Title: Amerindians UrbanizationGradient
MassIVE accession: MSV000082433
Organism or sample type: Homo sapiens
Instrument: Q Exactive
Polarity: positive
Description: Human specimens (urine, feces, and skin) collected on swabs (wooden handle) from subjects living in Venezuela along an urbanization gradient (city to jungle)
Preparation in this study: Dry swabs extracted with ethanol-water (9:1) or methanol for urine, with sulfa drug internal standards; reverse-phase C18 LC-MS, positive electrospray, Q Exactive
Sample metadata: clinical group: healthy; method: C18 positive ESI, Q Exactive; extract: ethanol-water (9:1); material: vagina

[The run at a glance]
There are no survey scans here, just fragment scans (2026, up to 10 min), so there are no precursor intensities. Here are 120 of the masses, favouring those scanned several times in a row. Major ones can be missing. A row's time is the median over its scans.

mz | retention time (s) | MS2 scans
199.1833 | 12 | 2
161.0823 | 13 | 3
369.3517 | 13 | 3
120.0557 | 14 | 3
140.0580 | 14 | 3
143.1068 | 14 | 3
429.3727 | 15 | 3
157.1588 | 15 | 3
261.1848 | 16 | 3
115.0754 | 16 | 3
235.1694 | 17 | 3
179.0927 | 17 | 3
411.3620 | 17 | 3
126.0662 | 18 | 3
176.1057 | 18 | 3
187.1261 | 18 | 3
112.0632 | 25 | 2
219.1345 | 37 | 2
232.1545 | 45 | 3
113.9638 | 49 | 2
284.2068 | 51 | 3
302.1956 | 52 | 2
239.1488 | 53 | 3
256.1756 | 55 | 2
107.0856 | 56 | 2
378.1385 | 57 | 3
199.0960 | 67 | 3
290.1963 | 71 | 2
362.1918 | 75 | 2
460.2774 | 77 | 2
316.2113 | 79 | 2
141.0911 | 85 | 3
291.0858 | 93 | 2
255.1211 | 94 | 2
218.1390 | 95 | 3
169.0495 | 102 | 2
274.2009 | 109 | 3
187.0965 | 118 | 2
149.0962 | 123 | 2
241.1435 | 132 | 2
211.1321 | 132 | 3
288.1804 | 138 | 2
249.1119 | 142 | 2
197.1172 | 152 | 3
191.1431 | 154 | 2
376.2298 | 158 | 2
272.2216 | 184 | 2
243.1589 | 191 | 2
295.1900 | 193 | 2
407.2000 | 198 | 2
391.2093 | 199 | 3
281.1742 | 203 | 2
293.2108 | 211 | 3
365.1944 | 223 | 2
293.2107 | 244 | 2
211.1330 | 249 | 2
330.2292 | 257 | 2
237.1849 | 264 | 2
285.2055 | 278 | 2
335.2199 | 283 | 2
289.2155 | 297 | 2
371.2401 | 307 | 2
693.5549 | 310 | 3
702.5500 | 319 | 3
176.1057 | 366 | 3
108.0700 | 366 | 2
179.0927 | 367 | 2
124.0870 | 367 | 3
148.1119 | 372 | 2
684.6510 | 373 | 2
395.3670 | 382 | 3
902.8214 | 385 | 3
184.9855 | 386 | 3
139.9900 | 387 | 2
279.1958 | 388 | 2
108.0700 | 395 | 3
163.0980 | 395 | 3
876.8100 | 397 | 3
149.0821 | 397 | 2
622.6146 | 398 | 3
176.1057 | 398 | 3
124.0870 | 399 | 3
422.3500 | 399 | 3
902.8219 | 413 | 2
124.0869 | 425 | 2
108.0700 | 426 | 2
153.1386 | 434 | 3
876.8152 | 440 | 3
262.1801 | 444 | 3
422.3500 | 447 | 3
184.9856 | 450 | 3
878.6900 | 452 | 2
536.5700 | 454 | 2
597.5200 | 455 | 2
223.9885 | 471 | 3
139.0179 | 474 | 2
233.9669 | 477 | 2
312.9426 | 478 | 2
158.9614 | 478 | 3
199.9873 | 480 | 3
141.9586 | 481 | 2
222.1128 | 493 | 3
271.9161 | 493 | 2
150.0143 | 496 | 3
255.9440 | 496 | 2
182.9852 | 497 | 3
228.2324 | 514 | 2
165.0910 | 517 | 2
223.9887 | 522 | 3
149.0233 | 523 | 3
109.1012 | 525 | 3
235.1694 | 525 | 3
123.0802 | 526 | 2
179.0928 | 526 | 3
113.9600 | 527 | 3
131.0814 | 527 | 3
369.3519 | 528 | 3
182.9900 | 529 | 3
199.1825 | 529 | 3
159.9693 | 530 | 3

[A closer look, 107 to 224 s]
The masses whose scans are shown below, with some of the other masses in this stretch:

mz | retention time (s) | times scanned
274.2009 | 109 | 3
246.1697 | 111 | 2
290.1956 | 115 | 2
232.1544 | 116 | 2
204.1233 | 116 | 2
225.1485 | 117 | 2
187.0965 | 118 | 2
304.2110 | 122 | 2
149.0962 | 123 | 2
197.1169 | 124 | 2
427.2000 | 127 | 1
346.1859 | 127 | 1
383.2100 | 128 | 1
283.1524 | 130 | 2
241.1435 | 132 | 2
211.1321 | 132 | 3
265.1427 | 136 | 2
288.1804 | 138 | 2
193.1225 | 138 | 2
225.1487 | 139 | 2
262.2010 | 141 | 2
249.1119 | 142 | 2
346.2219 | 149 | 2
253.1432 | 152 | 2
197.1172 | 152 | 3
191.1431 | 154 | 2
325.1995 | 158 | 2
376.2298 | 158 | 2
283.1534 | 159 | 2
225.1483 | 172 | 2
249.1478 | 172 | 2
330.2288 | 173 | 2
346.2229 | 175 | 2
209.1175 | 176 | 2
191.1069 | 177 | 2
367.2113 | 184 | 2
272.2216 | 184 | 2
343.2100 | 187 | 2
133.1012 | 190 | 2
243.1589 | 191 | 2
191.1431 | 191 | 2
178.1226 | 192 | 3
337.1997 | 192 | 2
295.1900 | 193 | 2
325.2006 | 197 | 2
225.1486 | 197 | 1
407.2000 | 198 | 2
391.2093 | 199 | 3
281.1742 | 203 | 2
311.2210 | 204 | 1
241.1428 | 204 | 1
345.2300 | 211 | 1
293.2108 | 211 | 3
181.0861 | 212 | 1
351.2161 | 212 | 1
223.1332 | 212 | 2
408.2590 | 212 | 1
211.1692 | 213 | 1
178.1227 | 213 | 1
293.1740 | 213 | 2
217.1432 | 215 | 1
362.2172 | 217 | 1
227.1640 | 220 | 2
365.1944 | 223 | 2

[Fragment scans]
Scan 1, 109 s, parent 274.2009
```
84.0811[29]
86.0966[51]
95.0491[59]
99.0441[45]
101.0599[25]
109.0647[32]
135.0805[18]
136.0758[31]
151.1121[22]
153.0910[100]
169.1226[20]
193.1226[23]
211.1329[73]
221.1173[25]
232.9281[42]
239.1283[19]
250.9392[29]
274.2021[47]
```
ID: Composition C14H28NO4+; not identified further. A better scan would help confirm this. Confidence 0.93.
Peak formulas, by exact mass: m/z 274.2021 precursor; m/z 211.1329 C12H19O3+; m/z 193.1226 C12H17O2+; m/z 169.1226 C10H17O2+; m/z 135.0805 C9H11O+; m/z 109.0647 C7H9O+; m/z 101.0599 C5H9O2+; m/z 99.0441 C5H7O2+; m/z 95.0491 C6H7O+

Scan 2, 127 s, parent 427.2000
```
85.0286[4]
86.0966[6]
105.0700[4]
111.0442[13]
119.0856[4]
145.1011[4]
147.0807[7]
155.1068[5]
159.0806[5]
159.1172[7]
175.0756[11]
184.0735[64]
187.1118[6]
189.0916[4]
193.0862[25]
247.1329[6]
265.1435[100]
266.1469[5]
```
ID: Probably not a sample metabolite as such: calcium adduct ion, CaC18H33N3O6+. Confidence 0.51.

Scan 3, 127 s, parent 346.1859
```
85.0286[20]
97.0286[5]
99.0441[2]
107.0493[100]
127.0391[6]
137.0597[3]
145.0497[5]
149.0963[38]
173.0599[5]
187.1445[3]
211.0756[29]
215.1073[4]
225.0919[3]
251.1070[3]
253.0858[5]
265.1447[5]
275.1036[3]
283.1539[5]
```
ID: Tentatively Rhododendrin, CC(CCc1ccc(O)cc1)OC1OC(CO)C(O)C(O)C1O or a related isomer (C16H24O7, [M+NH4]+). Confidence 0.67. Class: Fatty Acyls.
Peak formulas, by exact mass: m/z 283.1539 C15H23O5+ (loss of CH5NO2); m/z 265.1447 C15H21O4+; m/z 173.0599 C11H9O2+; m/z 149.0963 C10H13O+; m/z 145.0497 C6H9O4+; m/z 127.0391 C6H7O3+; m/z 107.0493 C7H7O+; m/z 97.0286 C5H5O2+; m/z 85.0286 C4H5O2+

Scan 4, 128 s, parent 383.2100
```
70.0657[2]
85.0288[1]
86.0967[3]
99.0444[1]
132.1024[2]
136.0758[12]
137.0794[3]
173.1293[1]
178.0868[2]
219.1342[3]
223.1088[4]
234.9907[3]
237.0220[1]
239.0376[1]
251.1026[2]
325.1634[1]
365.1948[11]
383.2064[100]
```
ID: Low-mass fragments fit 86.0967 C5H12N+, 85.0288 C4H5O2+, 70.0657 C4H8N+.

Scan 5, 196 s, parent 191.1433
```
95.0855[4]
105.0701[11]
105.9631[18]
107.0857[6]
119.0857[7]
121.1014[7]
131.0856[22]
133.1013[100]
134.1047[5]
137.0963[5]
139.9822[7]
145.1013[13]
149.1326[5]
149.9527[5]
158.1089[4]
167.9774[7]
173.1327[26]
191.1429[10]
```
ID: Composition C13H19O+; not identified further. Confidence 1.00.
Peak formulas, by exact mass: m/z 191.1429 precursor; m/z 173.1327 C13H17+ (loss of H2O); m/z 149.1326 C11H17+ (loss of C2H2O); m/z 145.1013 C11H13+ (loss of C2H6O); m/z 137.0963 C9H13O+ (loss of C4H6); m/z 131.0856 C10H11+ (loss of C3H8O); m/z 119.0857 C9H11+ (loss of C4H8O); m/z 107.0857 C8H11+ (loss of C5H8O); m/z 105.0701 C8H9+ (loss of C5H10O); m/z 95.0855 C7H11+ (loss of C6H8O)

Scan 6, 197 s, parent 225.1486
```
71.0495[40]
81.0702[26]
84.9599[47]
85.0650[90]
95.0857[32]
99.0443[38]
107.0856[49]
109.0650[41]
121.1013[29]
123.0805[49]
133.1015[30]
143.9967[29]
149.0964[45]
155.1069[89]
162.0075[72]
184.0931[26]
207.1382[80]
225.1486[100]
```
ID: Composition C13H21O3+; not identified further. Confidence 1.00.
Peak formulas, by exact mass: m/z 225.1486 precursor; m/z 207.1382 C13H19O2+ (loss of H2O); m/z 155.1069 C9H15O2+ (loss of C4H6O); m/z 149.0964 C10H13O+ (loss of C3H8O2); m/z 109.0650 C7H9O+; m/z 107.0856 C8H11+; m/z 99.0443 C5H7O2+; m/z 95.0857 C7H11+; m/z 85.0650 C5H9O+; m/z 81.0702 C6H9+; m/z 71.0495 C4H7O+

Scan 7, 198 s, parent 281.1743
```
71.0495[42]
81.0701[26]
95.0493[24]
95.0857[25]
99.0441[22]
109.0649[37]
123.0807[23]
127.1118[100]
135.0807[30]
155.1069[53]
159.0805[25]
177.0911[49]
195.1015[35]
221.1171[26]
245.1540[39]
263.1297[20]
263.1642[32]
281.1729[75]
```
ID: Composition C16H25O4+; not identified further. Confidence 0.99.
Peak formulas, by exact mass: m/z 281.1729 precursor; m/z 263.1642 C16H23O3+ (loss of H2O); m/z 245.1540 C16H21O2+ (loss of 2 H2O); m/z 221.1171 C13H17O3+ (loss of C3H8O); m/z 195.1015 C11H15O3+ (loss of C5H10O); m/z 177.0911 C11H13O2+; m/z 155.1069 C9H15O2+; m/z 135.0807 C9H11O+; m/z 127.1118 C8H15O+; m/z 109.0649 C7H9O+; m/z 99.0441 C5H7O2+; m/z 95.0857 C7H11+; m/z 95.0493 C6H7O+; m/z 81.0701 C6H9+; m/z 71.0495 C4H7O+

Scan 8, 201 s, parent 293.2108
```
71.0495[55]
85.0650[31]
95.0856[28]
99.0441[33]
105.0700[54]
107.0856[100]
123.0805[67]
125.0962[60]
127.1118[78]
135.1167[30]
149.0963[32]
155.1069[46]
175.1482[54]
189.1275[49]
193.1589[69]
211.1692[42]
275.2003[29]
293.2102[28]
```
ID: Composition C18H29O3+; not identified further. Confidence 1.00.
Peak formulas, by exact mass: m/z 293.2102 precursor; m/z 275.2003 C18H27O2+ (loss of H2O); m/z 211.1692 C13H23O2+ (loss of C5H6O); m/z 193.1589 C13H21O+; m/z 189.1275 C13H17O+; m/z 175.1482 C13H19+; m/z 155.1069 C9H15O2+; m/z 149.0963 C10H13O+; m/z 135.1167 C10H15+; m/z 127.1118 C8H15O+; m/z 107.0856 C8H11+; m/z 105.0700 C8H9+; m/z 99.0441 C5H7O2+; m/z 95.0856 C7H11+; m/z 85.0650 C5H9O+; m/z 71.0495 C4H7O+

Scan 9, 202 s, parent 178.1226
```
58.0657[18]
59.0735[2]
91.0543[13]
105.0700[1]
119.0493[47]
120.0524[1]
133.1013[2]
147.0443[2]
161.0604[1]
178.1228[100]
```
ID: Composition C11H16NO+; not identified further. Confidence 1.00.
Possible structures for C11H16NO [M]+ (probability): (2-formylphenyl)methyl-trimethylazanium, C[N+](C)(C)Cc1ccccc1C=O: 16%; trimethyl(phenacyl)azanium, C[N+](C)(C)CC(=O)c1ccccc1: 9%; (3-formylphenyl)methyl-trimethylazanium, C[N+](C)(C)Cc1cccc(C=O)c1: 6%; not listed: 69%
Peak formulas, by exact mass: m/z 178.1228 precursor; m/z 119.0493 C8H7O+ (loss of C3H9N); m/z 91.0543 C7H7+ (loss of C4H9NO); m/z 58.0657 C3H8N+

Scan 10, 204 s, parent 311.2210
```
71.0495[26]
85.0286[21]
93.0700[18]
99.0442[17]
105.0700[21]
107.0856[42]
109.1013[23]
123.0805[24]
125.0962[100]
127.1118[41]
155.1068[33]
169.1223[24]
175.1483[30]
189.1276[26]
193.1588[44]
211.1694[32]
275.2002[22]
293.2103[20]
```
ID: Composition C18H31O4+; not identified further. Confidence 1.00.
Peak formulas, by exact mass: m/z 293.2103 C18H29O3+ (loss of H2O); m/z 275.2002 C18H27O2+ (loss of 2 H2O); m/z 211.1694 C13H23O2+; m/z 193.1588 C13H21O+; m/z 175.1483 C13H19+; m/z 169.1223 C10H17O2+; m/z 155.1068 C9H15O2+; m/z 127.1118 C8H15O+; m/z 109.1013 C8H13+; m/z 107.0856 C8H11+; m/z 105.0700 C8H9+; m/z 99.0442 C5H7O2+; m/z 93.0700 C7H9+; m/z 85.0286 C4H5O2+; m/z 71.0495 C4H7O+

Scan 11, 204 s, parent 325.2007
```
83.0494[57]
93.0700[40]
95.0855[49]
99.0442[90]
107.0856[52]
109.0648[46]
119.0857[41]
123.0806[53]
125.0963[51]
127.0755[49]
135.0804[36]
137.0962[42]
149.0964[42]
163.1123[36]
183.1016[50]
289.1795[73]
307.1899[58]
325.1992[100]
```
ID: Composition C18H29O5+; not identified further. Confidence 0.96.
Peak formulas, by exact mass: m/z 325.1992 precursor; m/z 307.1899 C18H27O4+ (loss of H2O); m/z 289.1795 C18H25O3+ (loss of 2 H2O); m/z 183.1016 C10H15O3+; m/z 163.1123 C11H15O+; m/z 149.0964 C10H13O+; m/z 137.0962 C9H13O+; m/z 135.0804 C9H11O+; m/z 127.0755 C7H11O2+; m/z 119.0857 C9H11+; m/z 109.0648 C7H9O+; m/z 107.0856 C8H11+; m/z 99.0442 C5H7O2+; m/z 95.0855 C7H11+; m/z 93.0700 C7H9+; m/z 83.0494 C5H7O+

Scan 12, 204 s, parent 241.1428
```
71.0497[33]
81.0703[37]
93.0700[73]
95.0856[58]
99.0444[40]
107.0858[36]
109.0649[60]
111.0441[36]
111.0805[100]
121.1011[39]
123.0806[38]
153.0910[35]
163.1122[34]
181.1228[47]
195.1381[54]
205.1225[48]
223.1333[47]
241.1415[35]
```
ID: Composition C13H21O4+; not identified further. Confidence 0.98.
Peak formulas, by exact mass: m/z 241.1415 precursor; m/z 223.1333 C13H19O3+ (loss of H2O); m/z 205.1225 C13H17O2+ (loss of 2 H2O); m/z 195.1381 C12H19O2+ (loss of CH2O2); m/z 181.1228 C11H17O2+ (loss of C2H4O2); m/z 163.1122 C11H15O+ (loss of C2H6O3); m/z 153.0910 C9H13O2+ (loss of C4H8O2); m/z 111.0805 C7H11O+; m/z 111.0441 C6H7O2+; m/z 109.0649 C7H9O+; m/z 107.0858 C8H11+; m/z 99.0444 C5H7O2+; m/z 95.0856 C7H11+; m/z 93.0700 C7H9+; m/z 81.0703 C6H9+; m/z 71.0497 C4H7O+

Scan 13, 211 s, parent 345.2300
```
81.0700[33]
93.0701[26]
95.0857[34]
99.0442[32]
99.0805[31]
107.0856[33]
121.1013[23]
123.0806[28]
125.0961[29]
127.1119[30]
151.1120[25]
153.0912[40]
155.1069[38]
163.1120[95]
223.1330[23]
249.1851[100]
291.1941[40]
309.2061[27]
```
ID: Composition C18H33O6+; not identified further. Confidence 0.94.
Peak formulas, by exact mass: m/z 309.2061 C18H29O4+ (loss of 2 H2O); m/z 291.1941 C18H27O3+ (loss of 3 H2O); m/z 249.1851 C16H25O2+; m/z 163.1120 C11H15O+; m/z 155.1069 C9H15O2+; m/z 153.0912 C9H13O2+; m/z 151.1120 C10H15O+; m/z 127.1119 C8H15O+; m/z 107.0856 C8H11+; m/z 99.0805 C6H11O+; m/z 99.0442 C5H7O2+; m/z 95.0857 C7H11+; m/z 93.0701 C7H9+; m/z 81.0700 C6H9+

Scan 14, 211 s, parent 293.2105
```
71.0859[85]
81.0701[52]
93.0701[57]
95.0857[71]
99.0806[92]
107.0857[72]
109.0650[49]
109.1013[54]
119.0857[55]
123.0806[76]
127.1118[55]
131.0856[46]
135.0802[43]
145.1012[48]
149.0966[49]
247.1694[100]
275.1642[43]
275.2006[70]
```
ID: Composition C18H29O3+; not identified further. Confidence 1.00.
Peak formulas, by exact mass: m/z 275.2006 C18H27O2+ (loss of H2O); m/z 247.1694 C16H23O2+ (loss of C2H6O); m/z 149.0966 C10H13O+; m/z 145.1012 C11H13+; m/z 135.0802 C9H11O+; m/z 131.0856 C10H11+; m/z 127.1118 C8H15O+; m/z 119.0857 C9H11+; m/z 109.1013 C8H13+; m/z 109.0650 C7H9O+; m/z 107.0857 C8H11+; m/z 99.0806 C6H11O+; m/z 95.0857 C7H11+; m/z 93.0701 C7H9+; m/z 81.0701 C6H9+; m/z 71.0859 C5H11+

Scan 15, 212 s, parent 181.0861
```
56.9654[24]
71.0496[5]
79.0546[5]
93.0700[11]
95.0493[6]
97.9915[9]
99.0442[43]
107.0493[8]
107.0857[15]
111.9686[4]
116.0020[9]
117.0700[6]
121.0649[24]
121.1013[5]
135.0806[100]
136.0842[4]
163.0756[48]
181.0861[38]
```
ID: Composition C10H13O3+; not identified further. Confidence 1.00.
Peak formulas, by exact mass: m/z 181.0861 precursor; m/z 163.0756 C10H11O2+ (loss of H2O); m/z 135.0806 C9H11O+ (loss of CH2O2); m/z 121.0649 C8H9O+ (loss of C2H4O2); m/z 117.0700 C9H9+ (loss of CH2O2 + H2O); m/z 107.0857 C8H11+ (loss of C2H2O3); m/z 107.0493 C7H7O+ (loss of C3H6O2); m/z 99.0442 C5H7O2+ (loss of C5H6O); m/z 95.0493 C6H7O+ (loss of C4H6O2); m/z 93.0700 C7H9+ (loss of C3H4O3); m/z 79.0546 C6H7+; m/z 71.0496 C4H7O+

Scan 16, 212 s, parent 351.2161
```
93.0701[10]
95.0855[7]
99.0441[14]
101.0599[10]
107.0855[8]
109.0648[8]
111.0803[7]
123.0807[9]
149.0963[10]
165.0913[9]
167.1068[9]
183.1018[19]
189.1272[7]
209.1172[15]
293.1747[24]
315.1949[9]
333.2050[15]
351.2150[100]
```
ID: Composition C20H31O5+; not identified further. Confidence 1.00.
Peak formulas, by exact mass: m/z 351.2150 precursor; m/z 333.2050 C20H29O4+ (loss of H2O); m/z 315.1949 C20H27O3+ (loss of 2 H2O); m/z 293.1747 C17H25O4+ (loss of C3H6O); m/z 209.1172 C12H17O3+; m/z 189.1272 C13H17O+; m/z 183.1018 C10H15O3+; m/z 167.1068 C10H15O2+; m/z 165.0913 C10H13O2+; m/z 149.0963 C10H13O+; m/z 111.0803 C7H11O+; m/z 109.0648 C7H9O+; m/z 107.0855 C8H11+; m/z 101.0599 C5H9O2+; m/z 99.0441 C5H7O2+; m/z 95.0855 C7H11+; m/z 93.0701 C7H9+

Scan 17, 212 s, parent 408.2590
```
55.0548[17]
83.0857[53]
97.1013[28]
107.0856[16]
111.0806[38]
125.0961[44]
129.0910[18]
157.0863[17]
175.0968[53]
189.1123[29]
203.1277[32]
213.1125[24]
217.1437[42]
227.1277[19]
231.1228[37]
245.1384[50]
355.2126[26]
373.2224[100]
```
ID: C19H38NO8+; most likely C19H34O8 as [M+NH4]+. No structure assigned. Confidence 0.99.
Peak formulas, by exact mass: m/z 373.2224 C19H33O7+ (loss of H2O + NH3); m/z 355.2126 C19H31O6+ (loss of 2 H2O + NH3); m/z 245.1384 C12H21O5+; m/z 231.1228 C11H19O5+; m/z 217.1437 C11H21O4+; m/z 213.1125 C11H17O4+; m/z 203.1277 C10H19O4+; m/z 189.1123 C9H17O4+; m/z 175.0968 C8H15O4+; m/z 157.0863 C8H13O3+; m/z 129.0910 C7H13O2+; m/z 111.0806 C7H11O+; m/z 107.0856 C8H11+; m/z 97.1013 C7H13+; m/z 83.0857 C6H11+; m/z 55.0548 C4H7+

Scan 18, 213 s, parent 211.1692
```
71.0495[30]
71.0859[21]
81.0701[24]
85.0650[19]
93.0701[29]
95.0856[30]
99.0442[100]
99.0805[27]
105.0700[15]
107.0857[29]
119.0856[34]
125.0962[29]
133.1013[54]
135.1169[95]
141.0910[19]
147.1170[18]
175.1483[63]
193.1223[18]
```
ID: C13H23O2+; most likely C13H22O2 as [M+H]+. No structure assigned. Confidence 0.96.
Peak formulas, by exact mass: m/z 175.1483 C13H19+ (loss of 2 H2O); m/z 147.1170 C11H15+; m/z 141.0910 C8H13O2+ (loss of C5H10); m/z 135.1169 C10H15+ (loss of C3H8O2); m/z 107.0857 C8H11+; m/z 105.0700 C8H9+; m/z 99.0805 C6H11O+; m/z 99.0442 C5H7O2+; m/z 95.0856 C7H11+; m/z 93.0701 C7H9+; m/z 85.0650 C5H9O+; m/z 81.0701 C6H9+; m/z 71.0859 C5H11+; m/z 71.0495 C4H7O+

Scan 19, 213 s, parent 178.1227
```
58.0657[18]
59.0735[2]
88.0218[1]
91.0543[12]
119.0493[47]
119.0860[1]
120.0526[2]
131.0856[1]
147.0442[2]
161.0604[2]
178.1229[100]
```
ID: Composition C11H16NO+; not identified further. Confidence 1.00. Class: Benzene and substituted derivatives.
Possible structures for C11H16NO [M]+ (probability): (3-formylphenyl)methyl-trimethylazanium, C[N+](C)(C)Cc1cccc(C=O)c1: 31%; (2-formylphenyl)methyl-trimethylazanium, C[N+](C)(C)Cc1ccccc1C=O: 27%; trimethyl(phenacyl)azanium, C[N+](C)(C)CC(=O)c1ccccc1: 16%; (4-formylphenyl)methyl-trimethylazanium, C[N+](C)(C)Cc1ccc(C=O)cc1: 4%; not listed: 22%
Peak formulas, by exact mass: m/z 178.1229 precursor; m/z 119.0493 C8H7O+ (loss of C3H9N); m/z 91.0543 C7H7+ (loss of C4H9NO); m/z 58.0657 C3H8N+

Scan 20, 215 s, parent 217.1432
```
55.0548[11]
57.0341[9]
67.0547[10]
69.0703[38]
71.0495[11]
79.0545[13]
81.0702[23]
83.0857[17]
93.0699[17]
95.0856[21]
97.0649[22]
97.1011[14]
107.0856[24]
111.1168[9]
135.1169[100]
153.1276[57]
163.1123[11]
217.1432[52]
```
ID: Composition C11H21O4+; not identified further. Confidence 1.00.
Peak formulas, by exact mass: m/z 217.1432 precursor; m/z 163.1123 C11H15O+ (loss of 3 H2O); m/z 153.1276 C10H17O+ (loss of CH2O2 + H2O); m/z 135.1169 C10H15+; m/z 111.1168 C8H15+; m/z 107.0856 C8H11+; m/z 97.1011 C7H13+; m/z 97.0649 C6H9O+; m/z 95.0856 C7H11+; m/z 93.0699 C7H9+; m/z 83.0857 C6H11+; m/z 81.0702 C6H9+; m/z 79.0545 C6H7+; m/z 71.0495 C4H7O+; m/z 69.0703 C5H9+; m/z 67.0547 C5H7+; m/z 57.0341 C3H5O+; m/z 55.0548 C4H7+

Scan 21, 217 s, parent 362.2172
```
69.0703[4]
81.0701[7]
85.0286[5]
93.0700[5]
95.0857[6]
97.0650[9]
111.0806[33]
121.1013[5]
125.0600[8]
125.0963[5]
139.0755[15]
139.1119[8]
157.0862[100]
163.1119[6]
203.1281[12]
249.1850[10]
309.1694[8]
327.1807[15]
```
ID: C17H32NO7+; most likely C17H28O7 as [M+NH4]+. No structure assigned. Confidence 0.97.
Possible structures for C17H28O7 [M+NH4]+ (probability): Monic acid A, CC(=CC(=O)O)CC1OCC(CC2OC2C(C)C(C)O)C(O)C1O: 28%; not listed: 72%
Peak formulas, by exact mass: m/z 327.1807 C17H27O6+ (loss of H2O + NH3); m/z 309.1694 C17H25O5+ (loss of 2 H2O + NH3); m/z 249.1850 C16H25O2+; m/z 203.1281 C10H19O4+; m/z 163.1119 C11H15O+; m/z 157.0862 C8H13O3+; m/z 139.1119 C9H15O+; m/z 139.0755 C8H11O2+; m/z 125.0600 C7H9O2+; m/z 111.0806 C7H11O+; m/z 97.0650 C6H9O+; m/z 95.0857 C7H11+; m/z 93.0700 C7H9+; m/z 85.0286 C4H5O2+; m/z 81.0701 C6H9+; m/z 69.0703 C5H9+

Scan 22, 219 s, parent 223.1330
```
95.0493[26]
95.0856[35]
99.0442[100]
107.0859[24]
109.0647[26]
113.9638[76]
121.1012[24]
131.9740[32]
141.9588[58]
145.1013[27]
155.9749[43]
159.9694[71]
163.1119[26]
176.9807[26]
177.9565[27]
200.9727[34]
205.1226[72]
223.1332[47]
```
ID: Composition C13H19O3+; not identified further. Confidence 0.91.
Peak formulas, by exact mass: m/z 223.1332 precursor; m/z 205.1226 C13H17O2+ (loss of H2O); m/z 163.1119 C11H15O+ (loss of C2H4O2); m/z 145.1013 C11H13+ (loss of C2H6O3); m/z 109.0647 C7H9O+; m/z 107.0859 C8H11+; m/z 99.0442 C5H7O2+; m/z 95.0856 C7H11+; m/z 95.0493 C6H7O+

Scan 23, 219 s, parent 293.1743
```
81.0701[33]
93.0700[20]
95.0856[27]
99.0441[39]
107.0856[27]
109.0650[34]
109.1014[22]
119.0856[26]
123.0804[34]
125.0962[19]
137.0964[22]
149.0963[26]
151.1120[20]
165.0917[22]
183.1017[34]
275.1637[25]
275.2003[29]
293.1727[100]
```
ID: Composition C17H25O4+; not identified further. Confidence 0.98.
Peak formulas, by exact mass: m/z 293.1727 precursor; m/z 275.1637 C17H23O3+ (loss of H2O); m/z 183.1017 C10H15O3+; m/z 165.0917 C10H13O2+; m/z 151.1120 C10H15O+; m/z 149.0963 C10H13O+; m/z 137.0964 C9H13O+; m/z 119.0856 C9H11+; m/z 109.1014 C8H13+; m/z 109.0650 C7H9O+; m/z 107.0856 C8H11+; m/z 99.0441 C5H7O2+; m/z 95.0856 C7H11+; m/z 93.0700 C7H9+; m/z 81.0701 C6H9+

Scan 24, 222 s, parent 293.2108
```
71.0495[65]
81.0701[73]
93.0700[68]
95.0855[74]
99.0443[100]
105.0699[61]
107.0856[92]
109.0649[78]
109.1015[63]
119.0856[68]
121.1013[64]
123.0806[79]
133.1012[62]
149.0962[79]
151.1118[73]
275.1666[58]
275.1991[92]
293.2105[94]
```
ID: Composition C18H29O3+; not identified further. Confidence 1.00.
Peak formulas, by exact mass: m/z 293.2105 precursor; m/z 275.1991 C18H27O2+ (loss of H2O); m/z 151.1118 C10H15O+; m/z 149.0962 C10H13O+; m/z 119.0856 C9H11+; m/z 109.1015 C8H13+; m/z 109.0649 C7H9O+; m/z 107.0856 C8H11+; m/z 105.0699 C8H9+; m/z 99.0443 C5H7O2+; m/z 95.0855 C7H11+; m/z 93.0700 C7H9+; m/z 81.0701 C6H9+; m/z 71.0495 C4H7O+

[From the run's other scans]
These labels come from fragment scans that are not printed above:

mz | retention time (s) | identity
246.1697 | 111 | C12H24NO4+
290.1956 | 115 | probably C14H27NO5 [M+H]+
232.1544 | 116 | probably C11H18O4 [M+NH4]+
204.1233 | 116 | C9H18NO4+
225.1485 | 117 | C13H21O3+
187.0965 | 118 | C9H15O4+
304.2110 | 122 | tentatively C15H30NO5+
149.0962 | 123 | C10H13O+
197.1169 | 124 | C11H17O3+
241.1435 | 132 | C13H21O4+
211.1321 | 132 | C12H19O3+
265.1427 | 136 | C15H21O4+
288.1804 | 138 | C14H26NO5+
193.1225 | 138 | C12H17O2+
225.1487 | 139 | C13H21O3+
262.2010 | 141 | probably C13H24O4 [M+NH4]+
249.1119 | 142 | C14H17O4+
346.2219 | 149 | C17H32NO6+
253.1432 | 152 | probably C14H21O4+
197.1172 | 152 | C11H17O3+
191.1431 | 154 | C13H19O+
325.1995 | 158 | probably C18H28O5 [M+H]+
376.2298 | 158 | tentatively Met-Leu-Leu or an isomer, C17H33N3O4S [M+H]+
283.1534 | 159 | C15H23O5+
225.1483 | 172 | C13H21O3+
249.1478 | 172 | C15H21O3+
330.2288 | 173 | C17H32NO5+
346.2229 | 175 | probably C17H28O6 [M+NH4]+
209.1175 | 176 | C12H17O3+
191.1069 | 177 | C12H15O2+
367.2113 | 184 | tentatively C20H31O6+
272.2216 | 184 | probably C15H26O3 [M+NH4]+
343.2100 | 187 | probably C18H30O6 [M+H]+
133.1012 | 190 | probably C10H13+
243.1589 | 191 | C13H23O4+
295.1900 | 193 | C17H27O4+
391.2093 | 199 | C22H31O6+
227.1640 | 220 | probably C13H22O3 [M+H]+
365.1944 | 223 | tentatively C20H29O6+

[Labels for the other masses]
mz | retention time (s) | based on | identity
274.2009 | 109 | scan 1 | probably C14H28NO4+
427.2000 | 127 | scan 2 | probably a calcium adduct ion
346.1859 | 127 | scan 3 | tentatively Rhododendrin or an isomer, C16H24O7 [M+NH4]+
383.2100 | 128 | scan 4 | no label
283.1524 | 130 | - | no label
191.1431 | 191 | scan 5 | C13H19O+
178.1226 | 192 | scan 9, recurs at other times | C11H16NO+ (perhaps background, or a peak's tail)
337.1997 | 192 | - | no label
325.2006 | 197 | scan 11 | C18H29O5+
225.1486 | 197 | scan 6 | C13H21O3+
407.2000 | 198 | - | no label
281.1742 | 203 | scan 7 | C16H25O4+
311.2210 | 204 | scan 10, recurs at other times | C18H31O4+ (perhaps background, or a peak's tail)
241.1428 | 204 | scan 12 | C13H21O4+
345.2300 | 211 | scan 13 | C18H33O6+
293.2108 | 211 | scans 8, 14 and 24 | C18H29O3+
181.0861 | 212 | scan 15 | C10H13O3+
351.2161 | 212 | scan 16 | C20H31O5+
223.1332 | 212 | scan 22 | C13H19O3+
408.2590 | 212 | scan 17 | probably C19H34O8 [M+NH4]+
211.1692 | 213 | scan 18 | probably C13H22O2 [M+H]+
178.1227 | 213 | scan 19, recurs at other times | C11H16NO+ (perhaps background, or a peak's tail)
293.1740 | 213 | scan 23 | C17H25O4+
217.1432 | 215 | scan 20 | C11H21O4+
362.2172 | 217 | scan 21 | probably C17H28O7 [M+NH4]+